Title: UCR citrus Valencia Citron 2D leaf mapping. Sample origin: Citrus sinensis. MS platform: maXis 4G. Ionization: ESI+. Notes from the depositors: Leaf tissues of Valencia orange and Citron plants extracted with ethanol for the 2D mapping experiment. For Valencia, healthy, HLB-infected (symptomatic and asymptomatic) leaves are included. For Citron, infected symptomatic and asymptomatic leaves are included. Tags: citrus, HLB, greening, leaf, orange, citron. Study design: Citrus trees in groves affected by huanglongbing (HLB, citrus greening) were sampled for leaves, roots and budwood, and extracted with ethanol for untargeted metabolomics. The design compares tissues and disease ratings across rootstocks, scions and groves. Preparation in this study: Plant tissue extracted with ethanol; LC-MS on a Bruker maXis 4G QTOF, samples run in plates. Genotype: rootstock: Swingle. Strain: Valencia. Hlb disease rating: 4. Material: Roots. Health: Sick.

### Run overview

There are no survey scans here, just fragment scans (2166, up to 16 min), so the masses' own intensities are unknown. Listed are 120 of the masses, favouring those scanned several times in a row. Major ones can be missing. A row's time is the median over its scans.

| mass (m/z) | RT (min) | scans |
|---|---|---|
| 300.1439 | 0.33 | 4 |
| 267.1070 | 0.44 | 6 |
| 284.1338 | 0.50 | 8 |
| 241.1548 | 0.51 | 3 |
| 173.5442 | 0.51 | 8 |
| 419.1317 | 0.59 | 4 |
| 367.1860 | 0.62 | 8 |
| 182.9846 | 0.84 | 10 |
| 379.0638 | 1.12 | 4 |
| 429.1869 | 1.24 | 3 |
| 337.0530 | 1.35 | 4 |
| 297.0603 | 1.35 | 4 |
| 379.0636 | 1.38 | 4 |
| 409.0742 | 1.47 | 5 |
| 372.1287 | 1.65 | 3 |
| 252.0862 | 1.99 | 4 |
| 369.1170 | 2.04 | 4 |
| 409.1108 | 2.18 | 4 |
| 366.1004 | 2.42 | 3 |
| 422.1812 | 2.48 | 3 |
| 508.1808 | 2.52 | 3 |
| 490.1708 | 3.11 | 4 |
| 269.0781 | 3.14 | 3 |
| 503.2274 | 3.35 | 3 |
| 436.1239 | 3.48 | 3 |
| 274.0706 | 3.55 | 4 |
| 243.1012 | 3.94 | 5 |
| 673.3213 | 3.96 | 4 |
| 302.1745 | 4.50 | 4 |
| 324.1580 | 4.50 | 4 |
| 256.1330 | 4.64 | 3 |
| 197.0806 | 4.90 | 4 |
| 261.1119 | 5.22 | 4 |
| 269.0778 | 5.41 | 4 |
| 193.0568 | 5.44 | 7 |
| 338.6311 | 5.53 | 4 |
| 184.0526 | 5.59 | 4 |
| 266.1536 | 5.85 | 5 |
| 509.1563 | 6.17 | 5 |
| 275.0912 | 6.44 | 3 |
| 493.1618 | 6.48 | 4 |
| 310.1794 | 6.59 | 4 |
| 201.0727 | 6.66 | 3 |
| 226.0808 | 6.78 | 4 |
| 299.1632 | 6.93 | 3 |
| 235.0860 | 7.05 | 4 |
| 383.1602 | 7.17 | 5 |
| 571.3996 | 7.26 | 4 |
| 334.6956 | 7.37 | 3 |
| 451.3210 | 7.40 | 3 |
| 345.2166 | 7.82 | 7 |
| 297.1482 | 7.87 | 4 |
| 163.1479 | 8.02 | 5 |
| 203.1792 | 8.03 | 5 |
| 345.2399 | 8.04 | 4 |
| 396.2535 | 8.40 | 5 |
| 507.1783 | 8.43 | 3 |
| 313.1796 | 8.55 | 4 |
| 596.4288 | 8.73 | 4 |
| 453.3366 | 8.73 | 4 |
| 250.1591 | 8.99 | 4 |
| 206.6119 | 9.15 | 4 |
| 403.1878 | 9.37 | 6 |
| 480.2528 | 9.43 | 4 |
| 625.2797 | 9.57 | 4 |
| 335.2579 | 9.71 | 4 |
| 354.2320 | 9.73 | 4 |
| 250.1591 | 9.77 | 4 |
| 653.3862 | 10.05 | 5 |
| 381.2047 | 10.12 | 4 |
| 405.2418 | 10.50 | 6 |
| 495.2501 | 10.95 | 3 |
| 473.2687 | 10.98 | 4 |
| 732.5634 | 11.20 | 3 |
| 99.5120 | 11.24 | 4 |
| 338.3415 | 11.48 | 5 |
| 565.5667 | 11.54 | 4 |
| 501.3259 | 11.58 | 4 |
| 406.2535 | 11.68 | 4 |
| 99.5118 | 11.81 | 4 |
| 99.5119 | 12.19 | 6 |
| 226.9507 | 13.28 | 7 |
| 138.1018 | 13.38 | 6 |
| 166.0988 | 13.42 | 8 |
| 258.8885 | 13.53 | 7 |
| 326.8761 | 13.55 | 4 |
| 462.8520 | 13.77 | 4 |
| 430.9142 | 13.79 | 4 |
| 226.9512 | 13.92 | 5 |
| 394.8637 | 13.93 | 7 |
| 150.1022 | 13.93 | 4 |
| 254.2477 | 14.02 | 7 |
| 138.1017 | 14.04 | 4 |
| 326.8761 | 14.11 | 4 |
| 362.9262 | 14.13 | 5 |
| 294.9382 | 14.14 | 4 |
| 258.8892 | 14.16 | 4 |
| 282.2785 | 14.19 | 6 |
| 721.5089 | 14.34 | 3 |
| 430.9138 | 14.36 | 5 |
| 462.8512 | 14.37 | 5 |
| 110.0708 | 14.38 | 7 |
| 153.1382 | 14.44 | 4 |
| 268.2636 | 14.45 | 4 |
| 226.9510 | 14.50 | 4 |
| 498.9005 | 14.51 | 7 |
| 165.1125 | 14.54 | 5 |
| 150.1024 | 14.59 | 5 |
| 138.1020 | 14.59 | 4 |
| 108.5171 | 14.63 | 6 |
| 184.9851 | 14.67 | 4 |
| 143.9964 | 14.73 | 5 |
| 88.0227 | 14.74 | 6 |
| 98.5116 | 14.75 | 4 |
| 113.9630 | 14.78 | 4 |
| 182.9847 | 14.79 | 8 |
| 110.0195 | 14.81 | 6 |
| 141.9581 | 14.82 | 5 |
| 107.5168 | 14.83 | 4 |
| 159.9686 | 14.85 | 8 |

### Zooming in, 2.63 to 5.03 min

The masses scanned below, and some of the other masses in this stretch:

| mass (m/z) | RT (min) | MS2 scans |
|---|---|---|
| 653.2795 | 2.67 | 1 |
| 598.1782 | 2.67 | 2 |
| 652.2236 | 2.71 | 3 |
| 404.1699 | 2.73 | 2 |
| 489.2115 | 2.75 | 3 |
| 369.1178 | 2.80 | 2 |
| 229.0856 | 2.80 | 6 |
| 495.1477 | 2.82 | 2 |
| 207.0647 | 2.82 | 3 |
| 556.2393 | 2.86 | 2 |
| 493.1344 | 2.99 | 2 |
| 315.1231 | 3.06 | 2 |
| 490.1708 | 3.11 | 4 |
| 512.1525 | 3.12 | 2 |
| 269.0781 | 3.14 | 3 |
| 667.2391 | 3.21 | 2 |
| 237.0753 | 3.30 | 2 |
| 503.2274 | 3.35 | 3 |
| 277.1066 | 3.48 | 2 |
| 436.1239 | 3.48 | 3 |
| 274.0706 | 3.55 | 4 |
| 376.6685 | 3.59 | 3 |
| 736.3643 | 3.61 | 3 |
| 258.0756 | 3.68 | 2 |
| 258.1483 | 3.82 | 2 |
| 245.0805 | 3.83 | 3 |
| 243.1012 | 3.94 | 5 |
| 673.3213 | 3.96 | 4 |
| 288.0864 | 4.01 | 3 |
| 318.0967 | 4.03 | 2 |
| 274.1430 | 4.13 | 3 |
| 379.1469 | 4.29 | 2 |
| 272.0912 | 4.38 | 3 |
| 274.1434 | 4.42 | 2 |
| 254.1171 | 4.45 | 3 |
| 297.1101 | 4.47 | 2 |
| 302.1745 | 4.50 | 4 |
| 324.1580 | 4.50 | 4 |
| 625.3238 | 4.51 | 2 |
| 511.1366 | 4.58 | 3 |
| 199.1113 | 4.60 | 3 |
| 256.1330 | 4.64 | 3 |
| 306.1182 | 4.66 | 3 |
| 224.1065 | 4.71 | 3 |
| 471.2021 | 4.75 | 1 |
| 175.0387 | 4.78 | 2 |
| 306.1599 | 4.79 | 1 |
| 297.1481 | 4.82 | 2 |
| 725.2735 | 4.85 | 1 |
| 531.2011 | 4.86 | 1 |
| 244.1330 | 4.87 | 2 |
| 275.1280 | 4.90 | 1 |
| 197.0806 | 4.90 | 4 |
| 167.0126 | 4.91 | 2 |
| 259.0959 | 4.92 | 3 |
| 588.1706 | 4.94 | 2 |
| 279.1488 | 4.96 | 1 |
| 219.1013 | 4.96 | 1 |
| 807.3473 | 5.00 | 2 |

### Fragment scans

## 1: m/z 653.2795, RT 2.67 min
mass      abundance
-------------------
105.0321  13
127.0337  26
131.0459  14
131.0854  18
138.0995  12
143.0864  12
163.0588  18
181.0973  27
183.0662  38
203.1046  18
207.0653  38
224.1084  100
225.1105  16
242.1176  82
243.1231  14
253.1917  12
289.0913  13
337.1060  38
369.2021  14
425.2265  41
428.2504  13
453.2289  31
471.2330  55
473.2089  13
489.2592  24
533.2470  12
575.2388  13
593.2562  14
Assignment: Losses from the precursor: C2H4O2 to 593.2562. By mass alone: 143.0864 C11H11+, 131.0854 C10H11+.

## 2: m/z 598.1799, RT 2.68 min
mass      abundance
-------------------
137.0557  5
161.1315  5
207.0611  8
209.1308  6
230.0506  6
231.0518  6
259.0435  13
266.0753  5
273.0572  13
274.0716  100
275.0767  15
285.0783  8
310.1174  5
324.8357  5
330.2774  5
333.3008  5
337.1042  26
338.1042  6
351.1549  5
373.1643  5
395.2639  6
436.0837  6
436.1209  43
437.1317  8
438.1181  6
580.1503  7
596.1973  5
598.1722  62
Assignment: C26H32NO15+; most likely C26H31NO15 as [M+H]+. No structure assigned. A better scan would help confirm this. Estimated probability 0.79.
Annotated peaks: m/z 598.1722 precursor | m/z 438.1181 C23H20NO8+ | m/z 373.1643 C21H25O6+ | m/z 338.1042 C19H16NO5+ | m/z 337.1042 C20H17O5+ | m/z 274.0716 C14H12NO5+ | m/z 259.0435 C10H11O8+ | m/z 230.0506 C5H12NO9+ | m/z 209.1308 C16H17+ | m/z 161.1315 C12H17+

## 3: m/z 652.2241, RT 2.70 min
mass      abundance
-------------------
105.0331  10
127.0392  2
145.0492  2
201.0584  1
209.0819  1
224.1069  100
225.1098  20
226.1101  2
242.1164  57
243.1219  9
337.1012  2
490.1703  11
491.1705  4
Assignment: Ion formula probably C30H38NO15+. Estimated probability 0.57.
Annotated peaks: m/z 490.1703 C24H28NO10+ loss of C6H10O5 | m/z 242.1164 C15H16NO2+ | m/z 224.1069 C15H14NO+ | m/z 105.0331 C7H5O+

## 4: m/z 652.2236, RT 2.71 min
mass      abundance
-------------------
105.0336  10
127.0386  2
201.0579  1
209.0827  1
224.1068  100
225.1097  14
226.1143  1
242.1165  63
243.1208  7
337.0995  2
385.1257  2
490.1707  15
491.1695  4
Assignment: Ion formula probably C30H38NO15+. Estimated probability 0.57.
Annotated peaks: m/z 491.1695 C28H27O8+ | m/z 490.1707 C24H28NO10+ loss of C6H10O5 | m/z 242.1165 C15H16NO2+ | m/z 224.1068 C15H14NO+ | m/z 105.0336 C7H5O+

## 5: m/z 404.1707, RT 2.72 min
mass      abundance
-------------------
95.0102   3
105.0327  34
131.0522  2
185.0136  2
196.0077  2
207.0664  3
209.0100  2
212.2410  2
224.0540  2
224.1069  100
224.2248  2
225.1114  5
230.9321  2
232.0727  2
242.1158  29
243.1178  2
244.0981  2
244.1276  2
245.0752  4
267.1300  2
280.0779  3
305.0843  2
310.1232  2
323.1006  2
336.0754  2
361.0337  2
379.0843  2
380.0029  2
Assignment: Tentatively O=C(NCC(OC1OC(CO)C(O)C(O)C1O)c1ccccc1)c1ccccc1 or a related isomer (C21H25NO7, [M+H]+). Estimated probability 0.66.
Annotated peaks: m/z 242.1158 C15H16NO2+ loss of C6H10O5 | m/z 224.1069 C15H14NO+ loss of C6H12O6 | m/z 105.0327 C7H5O+

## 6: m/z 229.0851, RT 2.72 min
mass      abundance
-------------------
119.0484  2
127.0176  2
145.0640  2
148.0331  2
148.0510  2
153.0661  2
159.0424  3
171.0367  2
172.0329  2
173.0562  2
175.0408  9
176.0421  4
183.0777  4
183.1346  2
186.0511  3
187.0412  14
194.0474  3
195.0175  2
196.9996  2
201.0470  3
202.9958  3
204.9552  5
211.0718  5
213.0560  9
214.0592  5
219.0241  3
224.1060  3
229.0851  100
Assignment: The ion is C14H13O3+. May be an in-source fragment.

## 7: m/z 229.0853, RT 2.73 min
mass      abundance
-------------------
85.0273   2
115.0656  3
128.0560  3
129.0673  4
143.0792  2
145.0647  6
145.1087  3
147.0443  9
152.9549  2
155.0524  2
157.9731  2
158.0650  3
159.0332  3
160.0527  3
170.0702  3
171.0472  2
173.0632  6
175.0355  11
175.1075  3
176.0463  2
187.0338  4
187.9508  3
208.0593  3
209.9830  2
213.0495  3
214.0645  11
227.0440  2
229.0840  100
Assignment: Ion formula probably C14H13O3+. May be an in-source fragment.

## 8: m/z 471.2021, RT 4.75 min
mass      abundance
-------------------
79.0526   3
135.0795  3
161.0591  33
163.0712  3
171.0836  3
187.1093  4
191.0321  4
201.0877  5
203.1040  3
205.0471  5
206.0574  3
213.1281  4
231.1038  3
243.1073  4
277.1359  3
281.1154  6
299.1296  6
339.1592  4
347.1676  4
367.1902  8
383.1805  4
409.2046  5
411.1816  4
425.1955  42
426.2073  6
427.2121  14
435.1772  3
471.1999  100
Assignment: Tentatively Limonin, CC1(C)OC2CC(=O)OCC23C1CC(=O)C1(C)C3CCC2(C)C(c3ccoc3)OC(=O)C3OC321 (C26H30O8, [M+H]+). Estimated probability 0.61.
Structure candidates for C26H30O8 [M+H]+, most likely first: Limonin, CC1(C)OC2CC(=O)OCC23C1CC(=O)C1(C)C3CCC2(C)C(c3ccoc3)OC(=O)C3OC321, p=61% | CC1(O)CC2CC(=O)OCC23C1CC(=O)C1(C)C3CCC2(C)C(c3ccoc3)OC(=O)C3OC321, p=9% | CC1(C)OC2CC(=O)OCC23C1C(=O)CC1(C)C3CCC2(C)C(c3ccoc3)OC(=O)C3OC321, p=7% | CC1(C)OC2CC(=O)OCC23C1CC(=O)C1(C)C3CCC2(C)C(c3ccco3)OC(=O)C3OC321, p=5% | CC1(C)OC2CCC(=O)OC23C1CC(=O)C1(C)C3CCC2(C)C(c3ccoc3)OC(=O)C3OC321, p=5% | not listed, p=13%
Annotated peaks: m/z 471.1999 precursor | m/z 435.1772 C26H27O6+ loss of 2 H2O | m/z 427.2121 C25H31O6+ loss of CO2 | m/z 425.1955 C25H29O6+ loss of CH2O2 | m/z 411.1816 C24H27O6+ loss of C2H4O2 | m/z 367.1902 C23H27O4+ loss of C3H4O4 | m/z 339.1592 C21H23O4+ loss of C5H8O4 | m/z 299.1296 C18H19O4+ loss of C8H12O4 | m/z 281.1154 C18H17O3+ loss of C8H14O5 | m/z 243.1073 C8H19O8+ | m/z 213.1281 C15H17O+ | m/z 191.0321 C10H7O4+ | m/z 161.0591 C10H9O2+ | m/z 135.0795 C9H11O+

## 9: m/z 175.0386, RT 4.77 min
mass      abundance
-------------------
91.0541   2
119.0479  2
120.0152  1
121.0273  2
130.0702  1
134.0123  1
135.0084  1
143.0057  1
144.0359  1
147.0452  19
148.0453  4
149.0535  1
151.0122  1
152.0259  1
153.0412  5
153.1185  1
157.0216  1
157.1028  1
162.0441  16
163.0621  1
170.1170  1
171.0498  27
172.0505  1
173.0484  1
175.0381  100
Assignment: Ion formula probably C10H7O3+.

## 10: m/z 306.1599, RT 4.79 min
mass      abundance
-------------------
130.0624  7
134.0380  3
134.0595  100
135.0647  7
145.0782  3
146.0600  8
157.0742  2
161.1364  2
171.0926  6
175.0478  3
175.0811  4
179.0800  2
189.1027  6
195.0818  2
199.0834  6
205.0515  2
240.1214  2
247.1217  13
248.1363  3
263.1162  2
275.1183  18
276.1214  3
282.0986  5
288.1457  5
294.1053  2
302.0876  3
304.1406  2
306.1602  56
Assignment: Ion formula probably C19H20N3O+. A better scan would help confirm this. Estimated probability 0.69.
Structure candidates for C19H19N3O [M+H]+, most likely first: Goshuyuamide I, CNc1ccccc1C(=O)N1CCc2c([nH]c3ccccc23)C1, p=13% | not listed, p=87%
Annotated peaks: m/z 306.1602 precursor | m/z 275.1183 C18H15N2O+ loss of CH5N | m/z 247.1217 C17H15N2+ loss of C2H5NO | m/z 189.1027 C11H13N2O+ loss of C8H7N | m/z 171.0926 C11H11N2+ loss of C8H9NO | m/z 146.0600 C9H8NO+ loss of C10H12N2 | m/z 134.0595 C8H8NO+ loss of C11H12N2

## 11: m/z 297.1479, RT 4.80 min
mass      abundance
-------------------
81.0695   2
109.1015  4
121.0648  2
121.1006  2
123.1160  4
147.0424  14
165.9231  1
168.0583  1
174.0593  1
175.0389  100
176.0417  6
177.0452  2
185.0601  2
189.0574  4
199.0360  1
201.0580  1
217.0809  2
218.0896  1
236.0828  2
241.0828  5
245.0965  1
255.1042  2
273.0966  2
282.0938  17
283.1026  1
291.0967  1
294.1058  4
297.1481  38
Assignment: C19H21O3+; most likely C19H20O3 as [M+H]+. No structure assigned. A better scan would help confirm this. Estimated probability 0.72.
Annotated peaks: m/z 297.1481 precursor | m/z 175.0389 C10H7O3+ loss of C9H14 | m/z 123.1160 C9H15+ loss of C10H6O3

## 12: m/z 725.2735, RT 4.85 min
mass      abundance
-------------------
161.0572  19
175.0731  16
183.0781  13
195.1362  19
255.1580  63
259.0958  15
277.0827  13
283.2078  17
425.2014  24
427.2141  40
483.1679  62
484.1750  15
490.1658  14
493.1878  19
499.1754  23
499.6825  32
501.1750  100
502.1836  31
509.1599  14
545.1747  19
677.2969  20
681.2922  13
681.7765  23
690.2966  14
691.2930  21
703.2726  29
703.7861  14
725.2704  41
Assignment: Ranked ion formulas (unconfirmed): C36H46NaO14+, score 0.09.

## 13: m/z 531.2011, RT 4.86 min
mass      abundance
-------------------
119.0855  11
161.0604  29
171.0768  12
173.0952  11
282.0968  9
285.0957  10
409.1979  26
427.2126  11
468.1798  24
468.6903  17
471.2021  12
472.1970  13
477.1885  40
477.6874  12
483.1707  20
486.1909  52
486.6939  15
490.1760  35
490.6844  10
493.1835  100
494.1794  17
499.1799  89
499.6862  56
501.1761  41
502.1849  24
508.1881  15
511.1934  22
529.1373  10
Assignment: Losses from the precursor: HF to 511.1934. By mass alone: 119.0855 C9H11+.

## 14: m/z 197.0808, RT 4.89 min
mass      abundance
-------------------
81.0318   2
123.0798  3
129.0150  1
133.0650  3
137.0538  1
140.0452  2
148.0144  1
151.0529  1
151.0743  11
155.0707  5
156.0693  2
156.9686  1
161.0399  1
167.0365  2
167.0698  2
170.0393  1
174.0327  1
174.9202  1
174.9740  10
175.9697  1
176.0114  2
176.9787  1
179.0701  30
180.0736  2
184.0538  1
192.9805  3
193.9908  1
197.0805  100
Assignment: Tentatively Xanthoxylin, COc1cc(O)c(C(C)=O)c(OC)c1 (C10H12O4, [M+H]+). Estimated probability 0.52.
Structure candidates for C10H12O4 [M+H]+, most likely first: Xanthoxylin, COc1cc(O)c(C(C)=O)c(OC)c1, p=52% | Divaric acid, CCCc1cc(O)cc(O)c1C(=O)O, p=8% | not listed, p=40%
Annotated peaks: m/z 197.0805 precursor | m/z 179.0701 C10H11O3+ loss of H2O | m/z 167.0698 C9H11O3+ loss of CH2O | m/z 155.0707 C8H11O3+ loss of C2H2O | m/z 151.0743 C9H11O2+ loss of CH2O2 | m/z 133.0650 C9H9O+ loss of CH2O2 + H2O | m/z 123.0798 C8H11O+ loss of C2H2O3

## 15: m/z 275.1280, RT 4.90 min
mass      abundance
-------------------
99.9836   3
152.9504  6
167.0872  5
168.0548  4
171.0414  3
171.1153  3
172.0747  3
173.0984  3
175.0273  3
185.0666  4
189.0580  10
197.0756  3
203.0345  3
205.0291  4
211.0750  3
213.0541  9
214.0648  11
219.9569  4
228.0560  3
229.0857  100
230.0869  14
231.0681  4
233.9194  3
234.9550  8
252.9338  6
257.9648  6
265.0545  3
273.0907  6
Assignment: C16H19O4+; most likely C16H18O4 as [M+H]+. No structure assigned. Estimated probability 0.78.
Annotated peaks: m/z 229.0857 C14H13O3+ loss of C2H6O | m/z 213.0541 C13H9O3+

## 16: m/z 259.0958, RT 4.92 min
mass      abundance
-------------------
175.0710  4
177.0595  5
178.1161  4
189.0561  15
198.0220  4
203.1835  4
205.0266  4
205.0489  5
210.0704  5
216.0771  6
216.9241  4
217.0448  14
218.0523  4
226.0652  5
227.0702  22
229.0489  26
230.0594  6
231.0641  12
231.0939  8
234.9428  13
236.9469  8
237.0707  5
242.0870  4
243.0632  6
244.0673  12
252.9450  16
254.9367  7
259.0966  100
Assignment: Ion formula probably C15H15O4+.

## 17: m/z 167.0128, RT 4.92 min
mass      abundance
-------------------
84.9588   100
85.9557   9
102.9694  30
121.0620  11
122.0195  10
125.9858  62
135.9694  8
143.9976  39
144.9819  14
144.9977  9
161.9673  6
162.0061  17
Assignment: Likely inorganic or metal-containing ion. Estimated probability 0.80.

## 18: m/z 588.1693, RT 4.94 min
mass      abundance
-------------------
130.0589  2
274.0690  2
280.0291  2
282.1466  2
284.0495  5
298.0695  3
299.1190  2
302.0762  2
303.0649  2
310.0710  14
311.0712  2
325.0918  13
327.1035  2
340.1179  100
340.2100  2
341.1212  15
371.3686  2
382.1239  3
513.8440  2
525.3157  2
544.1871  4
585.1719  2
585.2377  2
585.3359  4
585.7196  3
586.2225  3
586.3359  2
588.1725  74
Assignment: C28H30NO13+; most likely C28H29NO13 as [M+H]+. No structure assigned. Estimated probability 0.81.
Annotated peaks: m/z 588.1725 precursor | m/z 340.1179 C19H18NO5+ | m/z 325.0918 C15H17O8+ | m/z 310.0710 C17H12NO5+

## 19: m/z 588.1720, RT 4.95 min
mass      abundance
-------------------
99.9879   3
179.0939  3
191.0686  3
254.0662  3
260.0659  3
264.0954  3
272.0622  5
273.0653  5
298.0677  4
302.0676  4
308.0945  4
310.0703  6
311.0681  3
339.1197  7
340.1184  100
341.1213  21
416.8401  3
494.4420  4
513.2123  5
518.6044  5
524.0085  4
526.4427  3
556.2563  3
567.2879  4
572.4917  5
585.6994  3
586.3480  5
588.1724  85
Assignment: C28H30NO13+; most likely C28H29NO13 as [M+H]+. No structure assigned. A better scan would help confirm this. Estimated probability 0.79.
Annotated peaks: m/z 588.1724 precursor | m/z 340.1184 C19H18NO5+ | m/z 339.1197 C20H19O5+ | m/z 310.0703 C17H12NO5+ | m/z 272.0622 C7H14NO10+

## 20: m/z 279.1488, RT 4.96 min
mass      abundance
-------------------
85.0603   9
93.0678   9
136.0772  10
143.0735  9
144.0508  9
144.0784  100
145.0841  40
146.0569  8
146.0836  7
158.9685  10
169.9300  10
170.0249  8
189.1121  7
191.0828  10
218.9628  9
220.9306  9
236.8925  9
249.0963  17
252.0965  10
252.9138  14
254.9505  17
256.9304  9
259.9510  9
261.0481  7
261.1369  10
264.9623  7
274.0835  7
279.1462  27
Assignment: Ion formula probably C18H19N2O+. Some main peaks are unassigned, so the spectrum may be mixed.

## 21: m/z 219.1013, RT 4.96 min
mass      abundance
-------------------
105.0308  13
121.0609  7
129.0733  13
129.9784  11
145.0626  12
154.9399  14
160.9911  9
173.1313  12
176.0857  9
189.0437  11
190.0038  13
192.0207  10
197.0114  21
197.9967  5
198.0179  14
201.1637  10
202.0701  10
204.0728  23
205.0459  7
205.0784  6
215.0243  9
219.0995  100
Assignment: Ion formula probably C13H15O3+. A better scan would help confirm this. Some main peaks are unassigned, so the spectrum may be mixed.

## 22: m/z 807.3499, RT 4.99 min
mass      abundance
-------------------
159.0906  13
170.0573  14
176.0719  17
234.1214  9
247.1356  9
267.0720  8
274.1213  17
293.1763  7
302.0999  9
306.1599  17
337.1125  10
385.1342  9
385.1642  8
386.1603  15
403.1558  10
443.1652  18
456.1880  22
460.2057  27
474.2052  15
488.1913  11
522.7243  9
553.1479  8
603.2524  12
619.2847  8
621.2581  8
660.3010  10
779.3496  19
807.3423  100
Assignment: Losses from the precursor: CO to 779.3496.

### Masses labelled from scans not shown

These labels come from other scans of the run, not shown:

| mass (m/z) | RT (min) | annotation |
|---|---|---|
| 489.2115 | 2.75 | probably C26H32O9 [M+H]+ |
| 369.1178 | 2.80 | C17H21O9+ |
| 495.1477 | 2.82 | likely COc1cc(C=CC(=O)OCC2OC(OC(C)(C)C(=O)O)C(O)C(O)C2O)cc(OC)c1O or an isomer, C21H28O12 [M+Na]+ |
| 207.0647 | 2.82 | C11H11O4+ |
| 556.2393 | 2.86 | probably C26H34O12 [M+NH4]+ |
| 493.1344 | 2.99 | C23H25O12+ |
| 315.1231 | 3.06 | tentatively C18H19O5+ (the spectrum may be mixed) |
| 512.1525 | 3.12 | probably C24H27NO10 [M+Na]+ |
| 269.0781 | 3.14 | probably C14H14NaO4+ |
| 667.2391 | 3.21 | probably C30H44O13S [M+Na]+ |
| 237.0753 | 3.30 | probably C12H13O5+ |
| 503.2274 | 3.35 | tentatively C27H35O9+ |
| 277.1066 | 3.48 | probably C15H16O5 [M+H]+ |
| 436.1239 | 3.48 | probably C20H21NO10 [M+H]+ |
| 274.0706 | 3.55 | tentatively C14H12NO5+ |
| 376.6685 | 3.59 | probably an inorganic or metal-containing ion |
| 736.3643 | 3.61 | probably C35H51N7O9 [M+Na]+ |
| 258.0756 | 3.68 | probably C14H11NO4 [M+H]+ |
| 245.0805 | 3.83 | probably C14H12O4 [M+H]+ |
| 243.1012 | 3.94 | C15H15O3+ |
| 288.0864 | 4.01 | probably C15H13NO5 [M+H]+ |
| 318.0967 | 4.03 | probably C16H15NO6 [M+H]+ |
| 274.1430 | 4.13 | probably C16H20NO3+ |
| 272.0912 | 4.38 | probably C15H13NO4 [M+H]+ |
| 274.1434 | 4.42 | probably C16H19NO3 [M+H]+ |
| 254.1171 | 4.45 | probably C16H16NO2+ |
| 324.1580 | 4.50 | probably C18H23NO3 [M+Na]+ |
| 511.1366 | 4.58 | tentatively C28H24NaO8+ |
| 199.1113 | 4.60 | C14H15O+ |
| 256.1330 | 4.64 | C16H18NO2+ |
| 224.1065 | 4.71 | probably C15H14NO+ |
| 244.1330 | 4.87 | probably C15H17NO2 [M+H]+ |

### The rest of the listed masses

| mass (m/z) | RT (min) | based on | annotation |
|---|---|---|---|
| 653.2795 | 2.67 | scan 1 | unknown |
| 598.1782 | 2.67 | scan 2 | probably C26H31NO15 [M+H]+ |
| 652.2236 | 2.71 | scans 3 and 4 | tentatively C30H38NO15+ |
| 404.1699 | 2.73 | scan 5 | tentatively O=C(NCC(OC1OC(CO)C(O)C(O)C1O)c1ccccc1)c1ccccc1 or an isomer, C21H25NO7 [M+H]+ |
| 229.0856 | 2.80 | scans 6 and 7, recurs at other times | probably C14H13O3+ (perhaps background, or a peak's tail) |
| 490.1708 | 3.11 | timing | probably [M+H]+ of the molecule that gives 512.1525 (C24H27NO10) |
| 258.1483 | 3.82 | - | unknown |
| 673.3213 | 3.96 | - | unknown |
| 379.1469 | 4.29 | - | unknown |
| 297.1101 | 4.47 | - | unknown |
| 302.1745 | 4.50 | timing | probably [M+H]+ of the molecule that gives 324.1580 (C18H23NO3) |
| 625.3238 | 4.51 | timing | probably [2M+Na]+ of the molecule that gives 324.1580 (C18H23NO3) |
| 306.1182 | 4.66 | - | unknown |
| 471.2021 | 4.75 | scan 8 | tentatively Limonin, C26H30O8 [M+H]+ |
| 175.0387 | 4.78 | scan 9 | tentatively C10H7O3+ |
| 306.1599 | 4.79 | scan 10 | tentatively C19H20N3O+ |
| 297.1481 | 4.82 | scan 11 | probably C19H20O3 [M+H]+ |
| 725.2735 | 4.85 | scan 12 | unknown |
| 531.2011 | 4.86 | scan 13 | unknown |
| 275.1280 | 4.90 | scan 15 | probably C16H18O4 [M+H]+ |
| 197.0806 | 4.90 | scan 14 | tentatively Xanthoxylin, C10H12O4 [M+H]+ |
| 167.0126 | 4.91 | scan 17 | probably an inorganic or metal-containing ion |
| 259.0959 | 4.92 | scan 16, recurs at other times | tentatively C15H15O4+ (perhaps background, or a peak's tail) |
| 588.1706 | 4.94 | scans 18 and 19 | probably C28H29NO13 [M+H]+ |
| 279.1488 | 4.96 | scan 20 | tentatively C18H19N2O+ (the spectrum may be mixed) |
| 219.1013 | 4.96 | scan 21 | tentatively C13H15O3+ (the spectrum may be mixed) |
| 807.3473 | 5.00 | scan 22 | unknown |

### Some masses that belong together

- At 3.12 min, 2 masses probably come from one molecule, C24H27NO10: 512.1525 [M+Na]+ and 490.1708 [M+H]+.
- At 4.50 min, 3 masses probably come from one molecule, C18H23NO3: 324.1580 [M+Na]+, 302.1745 [M+H]+ and 625.3238 [2M+Na]+.